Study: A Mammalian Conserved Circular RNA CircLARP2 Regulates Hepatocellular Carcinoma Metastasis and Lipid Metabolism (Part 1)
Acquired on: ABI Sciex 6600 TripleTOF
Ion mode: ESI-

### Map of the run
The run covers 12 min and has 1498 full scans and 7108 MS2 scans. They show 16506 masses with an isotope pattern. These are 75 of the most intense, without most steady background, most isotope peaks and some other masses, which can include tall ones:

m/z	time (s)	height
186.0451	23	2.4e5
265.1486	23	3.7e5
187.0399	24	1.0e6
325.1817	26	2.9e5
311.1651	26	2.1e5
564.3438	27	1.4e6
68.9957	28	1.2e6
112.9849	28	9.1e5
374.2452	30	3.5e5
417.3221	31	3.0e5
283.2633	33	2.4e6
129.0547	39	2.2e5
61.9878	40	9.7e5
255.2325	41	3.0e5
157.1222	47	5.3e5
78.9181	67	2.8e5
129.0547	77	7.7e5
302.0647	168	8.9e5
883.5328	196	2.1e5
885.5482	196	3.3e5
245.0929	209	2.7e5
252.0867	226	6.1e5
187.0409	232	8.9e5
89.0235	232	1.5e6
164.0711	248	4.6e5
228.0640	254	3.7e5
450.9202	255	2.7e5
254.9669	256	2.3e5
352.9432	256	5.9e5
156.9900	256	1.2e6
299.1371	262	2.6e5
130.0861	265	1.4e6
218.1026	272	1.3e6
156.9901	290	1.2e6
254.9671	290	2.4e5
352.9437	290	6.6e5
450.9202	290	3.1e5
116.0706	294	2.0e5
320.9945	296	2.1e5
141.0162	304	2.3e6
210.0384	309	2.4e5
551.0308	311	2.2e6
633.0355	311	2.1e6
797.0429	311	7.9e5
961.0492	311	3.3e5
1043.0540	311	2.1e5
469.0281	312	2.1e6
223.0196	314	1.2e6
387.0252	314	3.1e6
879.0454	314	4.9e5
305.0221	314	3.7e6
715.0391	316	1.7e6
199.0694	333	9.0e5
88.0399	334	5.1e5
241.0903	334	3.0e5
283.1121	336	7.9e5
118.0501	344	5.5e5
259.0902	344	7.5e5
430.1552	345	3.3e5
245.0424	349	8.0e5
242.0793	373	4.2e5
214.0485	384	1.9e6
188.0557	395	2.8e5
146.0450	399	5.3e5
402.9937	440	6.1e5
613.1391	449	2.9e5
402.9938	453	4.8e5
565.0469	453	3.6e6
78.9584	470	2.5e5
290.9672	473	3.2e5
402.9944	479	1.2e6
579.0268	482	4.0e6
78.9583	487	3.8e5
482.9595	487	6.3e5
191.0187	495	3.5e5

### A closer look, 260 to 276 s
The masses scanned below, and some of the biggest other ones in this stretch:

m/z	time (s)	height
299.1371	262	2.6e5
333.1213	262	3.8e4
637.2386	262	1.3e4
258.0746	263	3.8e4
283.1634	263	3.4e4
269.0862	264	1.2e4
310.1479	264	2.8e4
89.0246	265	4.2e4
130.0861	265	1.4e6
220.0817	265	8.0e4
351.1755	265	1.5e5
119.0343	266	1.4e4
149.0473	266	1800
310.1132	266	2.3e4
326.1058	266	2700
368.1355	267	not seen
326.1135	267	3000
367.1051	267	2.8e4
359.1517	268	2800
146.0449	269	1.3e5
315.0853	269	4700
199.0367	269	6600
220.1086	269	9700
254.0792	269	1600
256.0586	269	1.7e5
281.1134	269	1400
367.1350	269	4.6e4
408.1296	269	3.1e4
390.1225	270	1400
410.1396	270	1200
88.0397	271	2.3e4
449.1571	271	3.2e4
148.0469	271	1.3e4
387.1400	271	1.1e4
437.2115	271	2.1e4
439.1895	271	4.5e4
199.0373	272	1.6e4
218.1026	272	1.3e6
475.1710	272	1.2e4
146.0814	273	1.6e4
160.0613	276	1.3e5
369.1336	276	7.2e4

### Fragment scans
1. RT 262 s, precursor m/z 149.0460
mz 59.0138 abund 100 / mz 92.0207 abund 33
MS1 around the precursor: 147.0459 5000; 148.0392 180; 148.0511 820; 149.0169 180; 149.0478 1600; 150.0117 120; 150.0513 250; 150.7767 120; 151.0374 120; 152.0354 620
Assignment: Best ion formula, uncertain: C5H9O5-. This ion alone may not settle the call.
Peak formulas, by exact mass:
59.0138 C2H3O2- loss of C3H6O3

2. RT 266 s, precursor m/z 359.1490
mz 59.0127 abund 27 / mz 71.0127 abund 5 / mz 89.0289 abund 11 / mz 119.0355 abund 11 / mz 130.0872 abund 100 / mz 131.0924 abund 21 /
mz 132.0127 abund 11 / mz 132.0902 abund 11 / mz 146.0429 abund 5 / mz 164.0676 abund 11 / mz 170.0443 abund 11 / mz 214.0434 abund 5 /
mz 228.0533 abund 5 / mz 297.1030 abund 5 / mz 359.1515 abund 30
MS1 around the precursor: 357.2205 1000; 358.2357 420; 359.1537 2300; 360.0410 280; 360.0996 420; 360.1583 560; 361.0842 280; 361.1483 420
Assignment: By mass alone: 71.0127 C3H3O2-, 59.0127 C2H3O2-. Formula: undetermined. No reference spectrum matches.

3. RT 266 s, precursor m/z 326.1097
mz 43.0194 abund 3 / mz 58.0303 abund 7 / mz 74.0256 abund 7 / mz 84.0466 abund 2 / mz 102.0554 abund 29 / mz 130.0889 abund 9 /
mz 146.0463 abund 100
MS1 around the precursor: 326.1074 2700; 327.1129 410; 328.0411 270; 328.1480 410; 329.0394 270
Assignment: The ion is C11H20NO10-. This ion alone may not settle the call.
Peak formulas, by exact mass:
58.0303 C2H4NO-
74.0256 C2H4NO2-
102.0554 C4H8NO2-
146.0463 C5H8NO4-

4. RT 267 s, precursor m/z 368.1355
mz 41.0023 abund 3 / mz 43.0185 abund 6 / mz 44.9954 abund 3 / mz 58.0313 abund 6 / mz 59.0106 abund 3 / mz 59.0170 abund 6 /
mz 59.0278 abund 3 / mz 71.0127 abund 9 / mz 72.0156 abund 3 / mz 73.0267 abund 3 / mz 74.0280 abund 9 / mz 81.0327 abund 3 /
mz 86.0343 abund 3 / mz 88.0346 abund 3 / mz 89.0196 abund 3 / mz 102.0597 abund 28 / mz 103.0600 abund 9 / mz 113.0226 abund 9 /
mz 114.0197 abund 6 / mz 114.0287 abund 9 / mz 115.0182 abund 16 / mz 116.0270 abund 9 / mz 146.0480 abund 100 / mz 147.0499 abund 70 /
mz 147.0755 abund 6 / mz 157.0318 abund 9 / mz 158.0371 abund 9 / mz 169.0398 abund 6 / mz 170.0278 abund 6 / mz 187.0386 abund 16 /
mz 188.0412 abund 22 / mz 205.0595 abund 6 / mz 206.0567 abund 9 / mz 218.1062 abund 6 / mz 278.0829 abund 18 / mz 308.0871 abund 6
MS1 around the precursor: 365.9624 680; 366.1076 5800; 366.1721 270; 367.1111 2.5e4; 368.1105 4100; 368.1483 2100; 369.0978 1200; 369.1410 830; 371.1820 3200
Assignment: By mass alone: 114.0197 C4H4NO3-, 71.0127 C3H3O2-, 43.0185 C2H3O-. Formula: undetermined. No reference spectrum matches.

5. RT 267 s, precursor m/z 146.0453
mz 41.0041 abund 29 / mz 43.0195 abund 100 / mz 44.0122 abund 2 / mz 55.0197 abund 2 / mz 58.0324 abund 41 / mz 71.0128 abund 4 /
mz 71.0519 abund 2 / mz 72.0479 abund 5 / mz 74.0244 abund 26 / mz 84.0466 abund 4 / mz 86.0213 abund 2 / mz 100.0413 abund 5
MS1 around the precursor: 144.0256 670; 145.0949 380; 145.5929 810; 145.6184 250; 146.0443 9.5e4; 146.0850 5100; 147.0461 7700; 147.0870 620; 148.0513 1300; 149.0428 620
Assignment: The ion is C5H8NO4-. May be an in-source fragment.
Peak formulas, by exact mass:
41.0041 C2HO-
43.0195 C2H3O-
74.0244 C2H4NO2- loss of C3H4O2
100.0413 C4H6NO2- loss of CH2O2

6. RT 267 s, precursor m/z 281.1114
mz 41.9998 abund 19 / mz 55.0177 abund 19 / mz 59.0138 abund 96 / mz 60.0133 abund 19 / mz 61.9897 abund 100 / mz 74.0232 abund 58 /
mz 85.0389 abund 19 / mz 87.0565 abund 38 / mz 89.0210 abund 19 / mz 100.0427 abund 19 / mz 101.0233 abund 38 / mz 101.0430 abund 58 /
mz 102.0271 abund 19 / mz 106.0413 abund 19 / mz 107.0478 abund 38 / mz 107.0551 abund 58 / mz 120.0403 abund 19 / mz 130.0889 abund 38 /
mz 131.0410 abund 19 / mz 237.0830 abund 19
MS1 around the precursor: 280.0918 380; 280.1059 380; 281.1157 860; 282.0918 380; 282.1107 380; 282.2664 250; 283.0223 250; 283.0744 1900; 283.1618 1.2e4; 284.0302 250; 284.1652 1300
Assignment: By mass alone: 87.0565 C3H7N2O-, 59.0138 C2H3O2-, 55.0177 C3H3O-. Formula: undetermined. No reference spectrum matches.

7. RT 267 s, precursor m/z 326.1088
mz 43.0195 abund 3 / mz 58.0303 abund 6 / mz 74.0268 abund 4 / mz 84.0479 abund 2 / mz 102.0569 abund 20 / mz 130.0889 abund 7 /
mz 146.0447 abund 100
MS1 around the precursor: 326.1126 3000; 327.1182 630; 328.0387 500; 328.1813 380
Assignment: The ion is C11H20NO10-. This ion alone may not settle the call.
Peak formulas, by exact mass:
58.0303 C2H4NO-
102.0569 C4H8NO2-
146.0447 C5H8NO4-

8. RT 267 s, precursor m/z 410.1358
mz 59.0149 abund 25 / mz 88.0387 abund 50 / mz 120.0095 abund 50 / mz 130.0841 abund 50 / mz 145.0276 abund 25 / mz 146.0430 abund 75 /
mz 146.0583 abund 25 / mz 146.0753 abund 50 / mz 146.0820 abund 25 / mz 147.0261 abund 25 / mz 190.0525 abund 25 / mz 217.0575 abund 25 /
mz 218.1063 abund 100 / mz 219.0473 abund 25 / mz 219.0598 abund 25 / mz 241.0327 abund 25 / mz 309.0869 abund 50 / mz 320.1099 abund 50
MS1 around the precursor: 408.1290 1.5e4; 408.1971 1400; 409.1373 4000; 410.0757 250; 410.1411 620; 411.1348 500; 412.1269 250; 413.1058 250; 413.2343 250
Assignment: By mass alone: 146.0820 C6H12NO3-, 59.0149 C2H3O2-. Formula: undetermined. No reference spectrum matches.

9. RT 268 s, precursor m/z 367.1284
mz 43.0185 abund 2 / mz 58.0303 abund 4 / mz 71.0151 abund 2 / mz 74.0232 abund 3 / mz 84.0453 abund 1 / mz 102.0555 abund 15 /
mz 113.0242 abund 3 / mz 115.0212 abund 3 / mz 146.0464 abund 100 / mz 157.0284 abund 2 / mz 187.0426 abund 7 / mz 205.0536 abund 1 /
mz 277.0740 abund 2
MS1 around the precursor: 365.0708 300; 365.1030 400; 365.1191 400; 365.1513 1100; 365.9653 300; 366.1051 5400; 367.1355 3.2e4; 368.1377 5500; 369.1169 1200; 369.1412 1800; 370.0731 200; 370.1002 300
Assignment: By mass alone: 102.0555 C4H8NO2-. Tentative formulas, best first: C12H23N4O7S- 0.11. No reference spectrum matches.

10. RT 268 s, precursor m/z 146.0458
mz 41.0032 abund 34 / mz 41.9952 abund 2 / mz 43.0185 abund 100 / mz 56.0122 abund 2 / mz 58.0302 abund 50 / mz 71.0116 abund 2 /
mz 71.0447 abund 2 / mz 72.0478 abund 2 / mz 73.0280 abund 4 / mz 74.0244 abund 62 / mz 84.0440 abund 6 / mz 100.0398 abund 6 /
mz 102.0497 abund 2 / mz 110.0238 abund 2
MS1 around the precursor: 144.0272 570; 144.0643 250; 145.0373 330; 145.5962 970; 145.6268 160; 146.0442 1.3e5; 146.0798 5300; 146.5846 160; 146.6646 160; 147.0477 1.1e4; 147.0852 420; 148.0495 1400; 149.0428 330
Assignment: The ion is C5H8NO4-. May be an in-source fragment.
Peak formulas, by exact mass:
41.0032 C2HO-
43.0185 C2H3O-
58.0302 C2H4NO- loss of C3H4O3
74.0244 C2H4NO2- loss of C3H4O2
84.0440 C4H6NO- loss of CH2O3
100.0398 C4H6NO2- loss of CH2O2

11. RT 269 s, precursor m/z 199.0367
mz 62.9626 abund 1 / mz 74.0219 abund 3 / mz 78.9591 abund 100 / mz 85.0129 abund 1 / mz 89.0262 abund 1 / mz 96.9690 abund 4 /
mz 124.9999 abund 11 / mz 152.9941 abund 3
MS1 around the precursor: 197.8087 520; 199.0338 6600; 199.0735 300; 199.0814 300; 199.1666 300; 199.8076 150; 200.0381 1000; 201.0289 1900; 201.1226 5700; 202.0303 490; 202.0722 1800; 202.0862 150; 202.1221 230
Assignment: The ion is C5H12O6P-.
Peak formulas, by exact mass:
78.9591 O3P-
96.9690 H2O4P-
124.9999 C2H6O4P- loss of C3H6O2

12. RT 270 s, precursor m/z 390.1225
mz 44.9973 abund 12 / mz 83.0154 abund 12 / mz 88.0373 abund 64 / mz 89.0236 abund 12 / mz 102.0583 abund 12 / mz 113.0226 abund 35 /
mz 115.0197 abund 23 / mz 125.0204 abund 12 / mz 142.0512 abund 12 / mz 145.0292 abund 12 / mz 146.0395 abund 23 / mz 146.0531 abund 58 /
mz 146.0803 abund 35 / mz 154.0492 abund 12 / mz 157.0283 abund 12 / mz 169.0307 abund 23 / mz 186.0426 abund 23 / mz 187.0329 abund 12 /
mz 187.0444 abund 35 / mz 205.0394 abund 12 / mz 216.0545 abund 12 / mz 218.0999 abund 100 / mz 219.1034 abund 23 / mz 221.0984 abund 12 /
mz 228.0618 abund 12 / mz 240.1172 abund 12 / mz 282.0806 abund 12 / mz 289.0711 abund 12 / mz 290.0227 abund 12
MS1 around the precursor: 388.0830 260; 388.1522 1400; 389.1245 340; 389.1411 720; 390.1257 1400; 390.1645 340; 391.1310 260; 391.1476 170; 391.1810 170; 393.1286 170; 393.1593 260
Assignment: Neutral losses: C8H13NO5 to 187.0444. By mass alone: 142.0512 C6H8NO3-, 89.0236 C3H5O3-. Formula: undetermined. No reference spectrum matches.

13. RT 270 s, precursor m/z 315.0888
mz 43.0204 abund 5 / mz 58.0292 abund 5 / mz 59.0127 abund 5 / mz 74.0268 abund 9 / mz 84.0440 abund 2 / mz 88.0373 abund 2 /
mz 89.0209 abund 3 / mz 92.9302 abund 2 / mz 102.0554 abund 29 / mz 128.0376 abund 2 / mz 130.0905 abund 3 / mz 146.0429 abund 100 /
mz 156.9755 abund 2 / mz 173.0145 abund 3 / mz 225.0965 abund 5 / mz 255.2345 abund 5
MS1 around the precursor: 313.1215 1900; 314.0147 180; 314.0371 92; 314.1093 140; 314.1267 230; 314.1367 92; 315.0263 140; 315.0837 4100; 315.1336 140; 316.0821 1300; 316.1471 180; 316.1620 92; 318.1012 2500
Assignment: By mass alone: 102.0554 C4H8NO2-, 59.0127 C2H3O2-, 58.0292 C2H4NO-, 43.0204 C2H3O-. Formula: undetermined. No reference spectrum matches.

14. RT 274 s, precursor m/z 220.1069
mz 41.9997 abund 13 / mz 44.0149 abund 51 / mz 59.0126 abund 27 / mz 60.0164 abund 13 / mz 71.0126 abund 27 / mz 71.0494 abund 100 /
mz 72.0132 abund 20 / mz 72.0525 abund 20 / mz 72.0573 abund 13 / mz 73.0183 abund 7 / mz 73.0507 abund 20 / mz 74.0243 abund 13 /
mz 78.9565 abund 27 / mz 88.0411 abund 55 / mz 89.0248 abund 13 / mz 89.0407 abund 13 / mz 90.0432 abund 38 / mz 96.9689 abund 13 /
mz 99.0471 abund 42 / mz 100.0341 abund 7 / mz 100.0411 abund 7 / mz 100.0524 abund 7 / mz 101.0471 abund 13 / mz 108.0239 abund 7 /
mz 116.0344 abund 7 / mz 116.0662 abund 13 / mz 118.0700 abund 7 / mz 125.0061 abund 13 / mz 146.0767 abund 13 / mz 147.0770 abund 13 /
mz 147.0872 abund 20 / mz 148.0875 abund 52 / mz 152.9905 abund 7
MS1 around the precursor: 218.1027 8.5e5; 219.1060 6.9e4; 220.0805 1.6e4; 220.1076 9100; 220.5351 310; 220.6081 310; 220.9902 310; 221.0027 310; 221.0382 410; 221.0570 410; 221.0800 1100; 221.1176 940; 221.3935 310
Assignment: By mass alone: 100.0411 C4H6NO2-, 88.0411 C3H6NO2-, 74.0243 C2H4NO2-, 71.0126 C3H3O2-, 59.0126 C2H3O2-. Formula: undetermined. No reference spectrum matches. The spectrum may be mixed.

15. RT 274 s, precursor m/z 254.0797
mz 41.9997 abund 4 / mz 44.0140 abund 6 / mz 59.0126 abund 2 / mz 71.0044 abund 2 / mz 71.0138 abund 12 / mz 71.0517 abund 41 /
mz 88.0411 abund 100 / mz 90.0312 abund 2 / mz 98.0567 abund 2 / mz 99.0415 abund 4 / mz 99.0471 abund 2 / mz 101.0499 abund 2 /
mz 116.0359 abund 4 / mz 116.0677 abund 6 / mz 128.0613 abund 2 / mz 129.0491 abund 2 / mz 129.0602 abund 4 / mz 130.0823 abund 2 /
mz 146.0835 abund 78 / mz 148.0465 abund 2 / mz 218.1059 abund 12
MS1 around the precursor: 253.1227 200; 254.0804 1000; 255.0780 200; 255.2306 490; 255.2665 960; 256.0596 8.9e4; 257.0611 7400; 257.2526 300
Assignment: Likely pantothenic acid, CC(C)(CO)C(O)C(=O)NCCC(=O)O (C9H17NO5, [M+Cl]-).
Possible structures for C9H17NO5 [M+Cl]- (probability):
84% pantothenic acid, CC(C)(CO)C(O)C(=O)NCCC(=O)O
16% something else
Peak formulas, by exact mass:
41.9997 CNO- cyanate
44.0140 CH2NO-
71.0138 C3H3O2-
88.0411 C3H6NO2-
116.0359 C4H6NO3- from *C(=O)NCCC(=O)O
146.0835 C6H12NO3- from *NC(=O)C(O)C(C)(C)CO

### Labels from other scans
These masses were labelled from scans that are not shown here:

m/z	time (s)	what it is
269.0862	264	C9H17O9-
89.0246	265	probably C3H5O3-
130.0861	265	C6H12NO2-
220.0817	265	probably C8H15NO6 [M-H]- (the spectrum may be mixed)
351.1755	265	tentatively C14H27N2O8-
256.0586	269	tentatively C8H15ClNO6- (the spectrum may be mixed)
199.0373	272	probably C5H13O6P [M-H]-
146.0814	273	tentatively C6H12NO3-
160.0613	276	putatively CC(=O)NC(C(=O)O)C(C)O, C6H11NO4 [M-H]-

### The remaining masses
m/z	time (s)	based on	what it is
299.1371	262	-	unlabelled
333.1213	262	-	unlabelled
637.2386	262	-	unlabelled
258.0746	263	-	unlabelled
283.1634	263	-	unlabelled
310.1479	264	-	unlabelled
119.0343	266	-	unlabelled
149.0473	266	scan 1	tentatively C5H9O5-
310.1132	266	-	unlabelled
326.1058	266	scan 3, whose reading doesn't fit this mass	unlabelled
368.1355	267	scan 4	unlabelled
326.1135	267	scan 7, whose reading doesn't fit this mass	unlabelled
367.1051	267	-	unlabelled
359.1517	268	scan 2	unlabelled
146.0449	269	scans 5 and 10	C5H8NO4-
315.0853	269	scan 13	unlabelled
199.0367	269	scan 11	C5H12O6P-
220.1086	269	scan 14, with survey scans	probably an isotope peak of 218.1026
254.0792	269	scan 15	likely pantothenic acid, C9H17NO5 [M+Cl]-
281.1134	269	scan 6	unlabelled
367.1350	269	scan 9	unlabelled
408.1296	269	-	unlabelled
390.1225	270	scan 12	unlabelled
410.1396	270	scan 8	unlabelled
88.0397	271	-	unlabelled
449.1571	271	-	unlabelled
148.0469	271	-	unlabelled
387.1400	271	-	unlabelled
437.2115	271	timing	probably [2M-H]- of the molecule that gives 254.0792 (likely pantothenic acid)
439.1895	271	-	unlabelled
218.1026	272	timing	probably [M-H]- of the molecule that gives 254.0792 (likely pantothenic acid)
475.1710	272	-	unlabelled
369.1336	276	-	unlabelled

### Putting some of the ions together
- At 269 s, 3 masses probably come from one molecule, likely pantothenic acid (C9H17NO5): 254.0792 [M+Cl]-, 218.1026 [M-H]- and 437.2115 [2M-H]-.